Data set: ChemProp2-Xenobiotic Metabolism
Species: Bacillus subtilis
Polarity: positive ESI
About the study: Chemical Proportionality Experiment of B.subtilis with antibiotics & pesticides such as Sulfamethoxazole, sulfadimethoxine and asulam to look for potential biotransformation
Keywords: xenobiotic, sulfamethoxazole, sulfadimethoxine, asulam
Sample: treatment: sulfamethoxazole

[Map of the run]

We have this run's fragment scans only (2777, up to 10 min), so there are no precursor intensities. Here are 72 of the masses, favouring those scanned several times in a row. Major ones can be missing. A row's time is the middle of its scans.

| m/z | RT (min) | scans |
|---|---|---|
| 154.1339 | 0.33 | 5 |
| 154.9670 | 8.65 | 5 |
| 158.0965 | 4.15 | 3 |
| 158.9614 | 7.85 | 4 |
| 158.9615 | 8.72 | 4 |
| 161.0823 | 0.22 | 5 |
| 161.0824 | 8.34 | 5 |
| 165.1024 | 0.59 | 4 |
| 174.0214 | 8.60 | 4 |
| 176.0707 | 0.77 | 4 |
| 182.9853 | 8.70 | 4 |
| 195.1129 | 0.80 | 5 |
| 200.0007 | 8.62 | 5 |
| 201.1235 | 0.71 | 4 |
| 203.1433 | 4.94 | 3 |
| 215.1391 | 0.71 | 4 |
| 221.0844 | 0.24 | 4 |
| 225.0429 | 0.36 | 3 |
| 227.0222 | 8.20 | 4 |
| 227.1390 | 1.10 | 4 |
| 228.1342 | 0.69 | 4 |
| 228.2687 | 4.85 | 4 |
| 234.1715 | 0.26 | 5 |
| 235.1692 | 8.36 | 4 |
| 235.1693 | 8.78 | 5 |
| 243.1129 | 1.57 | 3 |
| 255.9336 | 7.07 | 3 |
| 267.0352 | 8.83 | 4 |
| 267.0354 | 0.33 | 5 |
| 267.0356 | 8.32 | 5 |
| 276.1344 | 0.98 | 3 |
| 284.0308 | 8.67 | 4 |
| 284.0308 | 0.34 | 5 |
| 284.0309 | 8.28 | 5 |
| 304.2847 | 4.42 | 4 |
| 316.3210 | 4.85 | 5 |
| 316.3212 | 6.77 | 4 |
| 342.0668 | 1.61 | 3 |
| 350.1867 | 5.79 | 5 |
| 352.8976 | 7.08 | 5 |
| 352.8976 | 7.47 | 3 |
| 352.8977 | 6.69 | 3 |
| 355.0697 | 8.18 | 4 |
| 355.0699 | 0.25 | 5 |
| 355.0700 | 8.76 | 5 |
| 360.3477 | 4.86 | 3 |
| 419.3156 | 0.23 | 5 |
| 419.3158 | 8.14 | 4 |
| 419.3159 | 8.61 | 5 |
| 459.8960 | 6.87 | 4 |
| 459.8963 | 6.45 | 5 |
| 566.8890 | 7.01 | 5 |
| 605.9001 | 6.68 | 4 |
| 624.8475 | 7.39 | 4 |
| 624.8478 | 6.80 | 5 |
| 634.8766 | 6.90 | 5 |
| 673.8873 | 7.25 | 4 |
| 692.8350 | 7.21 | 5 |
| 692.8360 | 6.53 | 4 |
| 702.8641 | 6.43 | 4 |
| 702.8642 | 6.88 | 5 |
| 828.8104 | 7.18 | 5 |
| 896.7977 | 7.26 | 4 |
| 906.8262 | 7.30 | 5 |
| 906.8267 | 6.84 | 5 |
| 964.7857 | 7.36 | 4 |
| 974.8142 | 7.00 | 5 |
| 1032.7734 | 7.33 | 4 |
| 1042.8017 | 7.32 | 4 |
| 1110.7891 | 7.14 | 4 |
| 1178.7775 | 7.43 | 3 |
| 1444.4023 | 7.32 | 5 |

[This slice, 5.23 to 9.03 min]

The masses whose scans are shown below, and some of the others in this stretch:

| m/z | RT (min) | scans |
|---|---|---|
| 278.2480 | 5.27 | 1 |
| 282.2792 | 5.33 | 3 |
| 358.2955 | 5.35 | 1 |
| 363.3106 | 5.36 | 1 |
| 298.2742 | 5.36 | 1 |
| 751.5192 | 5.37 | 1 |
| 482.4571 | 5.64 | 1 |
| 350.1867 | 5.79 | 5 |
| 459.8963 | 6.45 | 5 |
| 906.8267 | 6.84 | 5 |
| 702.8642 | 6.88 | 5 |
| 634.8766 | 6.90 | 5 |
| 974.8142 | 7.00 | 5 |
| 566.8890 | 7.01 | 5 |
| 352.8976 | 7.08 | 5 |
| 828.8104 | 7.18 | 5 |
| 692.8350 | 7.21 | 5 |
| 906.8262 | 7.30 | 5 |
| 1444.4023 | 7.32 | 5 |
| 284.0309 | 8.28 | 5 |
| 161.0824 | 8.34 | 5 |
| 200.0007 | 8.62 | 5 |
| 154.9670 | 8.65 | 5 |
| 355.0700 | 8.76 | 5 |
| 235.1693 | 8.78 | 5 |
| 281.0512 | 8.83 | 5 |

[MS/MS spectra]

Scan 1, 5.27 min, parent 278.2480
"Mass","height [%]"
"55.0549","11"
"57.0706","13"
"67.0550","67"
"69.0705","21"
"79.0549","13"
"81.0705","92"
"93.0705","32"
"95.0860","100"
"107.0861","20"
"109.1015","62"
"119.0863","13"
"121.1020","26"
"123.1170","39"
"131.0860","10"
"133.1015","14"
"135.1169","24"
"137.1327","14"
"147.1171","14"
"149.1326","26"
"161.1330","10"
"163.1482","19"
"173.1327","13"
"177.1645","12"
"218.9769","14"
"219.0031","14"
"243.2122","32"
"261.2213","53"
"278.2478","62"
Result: Composition C18H32NO+; not identified further.
Assigned peaks:
- 55.0549 C4H7+
- 57.0706 C4H9+
- 67.0550 C5H7+
- 69.0705 C5H9+
- 79.0549 C6H7+
- 81.0705 C6H9+
- 93.0705 C7H9+
- 95.0860 C7H11+
- 107.0861 C8H11+
- 109.1015 C8H13+
- 119.0863 C9H11+
- 121.1020 C9H13+
- 123.1170 C9H15+
- 131.0860 C10H11+
- 133.1015 C10H13+
- 135.1169 C10H15+
- 137.1327 C10H17+
- 147.1171 C11H15+
- 149.1326 C11H17+
- 161.1330 C12H17+
- 163.1482 C12H19+
- 177.1645 C13H21+
- 261.2213 C18H29O+ loss of NH3
- 278.2478 C18H32NO+ precursor

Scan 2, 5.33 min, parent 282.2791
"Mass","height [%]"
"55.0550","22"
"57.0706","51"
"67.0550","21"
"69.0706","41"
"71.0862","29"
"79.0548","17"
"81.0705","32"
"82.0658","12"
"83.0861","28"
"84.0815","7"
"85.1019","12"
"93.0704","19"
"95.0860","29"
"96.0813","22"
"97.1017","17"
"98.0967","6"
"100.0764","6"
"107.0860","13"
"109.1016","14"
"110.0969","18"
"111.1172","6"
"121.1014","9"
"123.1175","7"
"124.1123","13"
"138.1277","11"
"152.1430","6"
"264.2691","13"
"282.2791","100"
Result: Composition C18H36NO+; not identified further.
Assigned peaks:
- 55.0550 C4H7+
- 57.0706 C4H9+
- 67.0550 C5H7+
- 69.0706 C5H9+
- 71.0862 C5H11+
- 79.0548 C6H7+
- 81.0705 C6H9+
- 82.0658 C5H8N+
- 83.0861 C6H11+
- 84.0815 C5H10N+
- 85.1019 C6H13+
- 93.0704 C7H9+
- 95.0860 C7H11+
- 96.0813 C6H10N+
- 97.1017 C7H13+
- 98.0967 C6H12N+
- 100.0764 C5H10NO+
- 107.0860 C8H11+
- 109.1016 C8H13+
- 110.0969 C7H12N+
- 111.1172 C8H15+
- 121.1014 C9H13+
- 123.1175 C9H15+
- 124.1123 C8H14N+
- 138.1277 C9H16N+
- 152.1430 C10H18N+
- 264.2691 C18H34N+ loss of H2O
- 282.2791 C18H36NO+ precursor

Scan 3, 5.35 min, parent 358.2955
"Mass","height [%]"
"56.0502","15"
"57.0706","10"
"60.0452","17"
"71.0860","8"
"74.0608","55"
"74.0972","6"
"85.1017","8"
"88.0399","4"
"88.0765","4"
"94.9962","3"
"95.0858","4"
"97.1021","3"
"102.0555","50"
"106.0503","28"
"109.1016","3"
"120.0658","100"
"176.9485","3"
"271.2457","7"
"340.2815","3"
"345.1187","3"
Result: Composition C20H40NO4+; not identified further. Likely class: Carboxylic acids and derivatives.
Assigned peaks:
- 56.0502 C3H6N+
- 57.0706 C4H9+
- 60.0452 C2H6NO+
- 71.0860 C5H11+
- 74.0608 C3H8NO+
- 74.0972 C4H12N+
- 85.1017 C6H13+
- 88.0765 C4H10NO+
- 102.0555 C4H8NO2+
- 106.0503 C3H8NO3+
- 120.0658 C4H10NO3+

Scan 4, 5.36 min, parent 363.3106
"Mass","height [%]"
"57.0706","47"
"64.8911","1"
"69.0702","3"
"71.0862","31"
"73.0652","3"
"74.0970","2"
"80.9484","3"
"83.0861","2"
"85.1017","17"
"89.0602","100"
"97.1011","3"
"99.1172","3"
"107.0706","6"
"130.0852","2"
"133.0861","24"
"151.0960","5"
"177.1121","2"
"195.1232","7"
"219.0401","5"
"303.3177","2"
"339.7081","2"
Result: Level 2: 3,6,9,12-Tetraoxatetracosan-1-ol | C20H42O5 | [M+H]+ | CCCCCCCCCCCCOCCOCCOCCOCCO The spectrum does not place double bonds or branches.
Assigned peaks:
- 57.0706 C4H9+
- 69.0702 C5H9+
- 71.0862 C5H11+
- 73.0652 C4H9O+
- 83.0861 C6H11+
- 85.1017 C6H13+
- 97.1011 C7H13+
- 99.1172 C7H15+
- 107.0706 C4H11O3+
- 151.0960 C6H15O4+
- 195.1232 C8H19O5+

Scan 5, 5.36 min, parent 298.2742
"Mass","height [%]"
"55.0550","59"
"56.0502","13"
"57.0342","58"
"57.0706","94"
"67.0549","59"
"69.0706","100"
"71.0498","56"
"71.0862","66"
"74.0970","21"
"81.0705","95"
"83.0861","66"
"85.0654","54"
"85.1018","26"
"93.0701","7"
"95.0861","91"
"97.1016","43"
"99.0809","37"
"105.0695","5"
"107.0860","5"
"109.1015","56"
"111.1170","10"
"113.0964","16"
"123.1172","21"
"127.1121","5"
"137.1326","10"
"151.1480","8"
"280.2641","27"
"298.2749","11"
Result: Composition C18H36NO2+; not identified further. Possibly formed in the source.
Assigned peaks:
- 55.0550 C4H7+
- 56.0502 C3H6N+
- 57.0342 C3H5O+
- 57.0706 C4H9+
- 67.0549 C5H7+
- 69.0706 C5H9+
- 71.0498 C4H7O+
- 71.0862 C5H11+
- 74.0970 C4H12N+
- 81.0705 C6H9+
- 83.0861 C6H11+
- 85.0654 C5H9O+
- 85.1018 C6H13+
- 93.0701 C7H9+
- 95.0861 C7H11+
- 97.1016 C7H13+
- 99.0809 C6H11O+
- 105.0695 C8H9+
- 107.0860 C8H11+
- 109.1015 C8H13+
- 111.1170 C8H15+
- 113.0964 C7H13O+
- 123.1172 C9H15+
- 127.1121 C8H15O+
- 137.1326 C10H17+
- 151.1480 C11H19+
- 280.2641 C18H34NO+ loss of H2O
- 298.2749 C18H36NO2+ precursor

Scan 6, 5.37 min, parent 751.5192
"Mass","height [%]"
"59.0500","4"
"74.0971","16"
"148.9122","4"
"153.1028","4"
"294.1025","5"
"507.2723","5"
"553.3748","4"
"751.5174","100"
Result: Tentative composition C37H76NaO13+. This ion alone may not settle the call.

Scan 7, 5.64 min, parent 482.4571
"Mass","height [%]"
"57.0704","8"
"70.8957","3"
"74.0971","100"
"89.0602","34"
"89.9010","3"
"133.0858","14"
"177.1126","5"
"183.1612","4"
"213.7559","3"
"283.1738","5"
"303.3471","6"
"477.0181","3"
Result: Fragments with one fitting formula: 133.0858 C6H13O3+, 89.0602 C4H9O2+, 57.0704 C4H9+. No confident formula. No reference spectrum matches.

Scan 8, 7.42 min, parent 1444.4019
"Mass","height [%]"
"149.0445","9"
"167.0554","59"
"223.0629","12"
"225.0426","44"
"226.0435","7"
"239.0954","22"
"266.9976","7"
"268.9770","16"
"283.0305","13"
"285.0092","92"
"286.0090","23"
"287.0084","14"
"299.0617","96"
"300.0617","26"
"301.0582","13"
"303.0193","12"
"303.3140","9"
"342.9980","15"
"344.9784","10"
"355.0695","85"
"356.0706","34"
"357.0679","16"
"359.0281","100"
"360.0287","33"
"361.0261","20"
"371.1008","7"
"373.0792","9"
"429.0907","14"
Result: Reads as siloxane background ion.

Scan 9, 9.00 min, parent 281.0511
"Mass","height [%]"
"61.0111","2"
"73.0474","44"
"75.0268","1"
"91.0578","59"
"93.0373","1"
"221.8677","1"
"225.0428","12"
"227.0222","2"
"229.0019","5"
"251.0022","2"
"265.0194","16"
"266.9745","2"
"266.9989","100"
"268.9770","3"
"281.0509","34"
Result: Reads as siloxane background ion.

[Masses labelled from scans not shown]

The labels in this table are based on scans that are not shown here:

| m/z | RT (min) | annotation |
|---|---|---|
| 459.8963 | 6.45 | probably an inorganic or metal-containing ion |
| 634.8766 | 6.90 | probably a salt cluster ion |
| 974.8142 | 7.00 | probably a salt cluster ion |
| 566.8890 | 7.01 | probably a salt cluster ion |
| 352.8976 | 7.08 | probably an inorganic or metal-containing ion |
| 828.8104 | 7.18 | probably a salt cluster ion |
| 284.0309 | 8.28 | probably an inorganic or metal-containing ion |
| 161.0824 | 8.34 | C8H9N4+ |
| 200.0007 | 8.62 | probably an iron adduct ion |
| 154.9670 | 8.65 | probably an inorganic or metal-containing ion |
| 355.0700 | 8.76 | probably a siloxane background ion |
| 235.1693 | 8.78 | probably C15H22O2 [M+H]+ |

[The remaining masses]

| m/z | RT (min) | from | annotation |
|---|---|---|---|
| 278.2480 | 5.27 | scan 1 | C18H32NO+ |
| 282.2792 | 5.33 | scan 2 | C18H36NO+ |
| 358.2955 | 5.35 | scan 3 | C20H40NO4+ |
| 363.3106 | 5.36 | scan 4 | putatively 3,6,9,12-Tetraoxatetracosan-1-ol or an isomer, C20H42O5 [M+H]+, usually a lab contaminant |
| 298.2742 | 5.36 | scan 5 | C18H36NO2+ |
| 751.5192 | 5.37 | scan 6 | tentatively C37H76NaO13+ |
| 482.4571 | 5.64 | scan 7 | unknown |
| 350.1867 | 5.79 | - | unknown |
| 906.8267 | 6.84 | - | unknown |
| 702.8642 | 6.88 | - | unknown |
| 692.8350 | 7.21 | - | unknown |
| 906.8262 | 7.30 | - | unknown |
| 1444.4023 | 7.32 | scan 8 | probably a siloxane background ion |
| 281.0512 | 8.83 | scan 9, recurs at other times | probably a siloxane background ion (perhaps background, or a peak's tail) |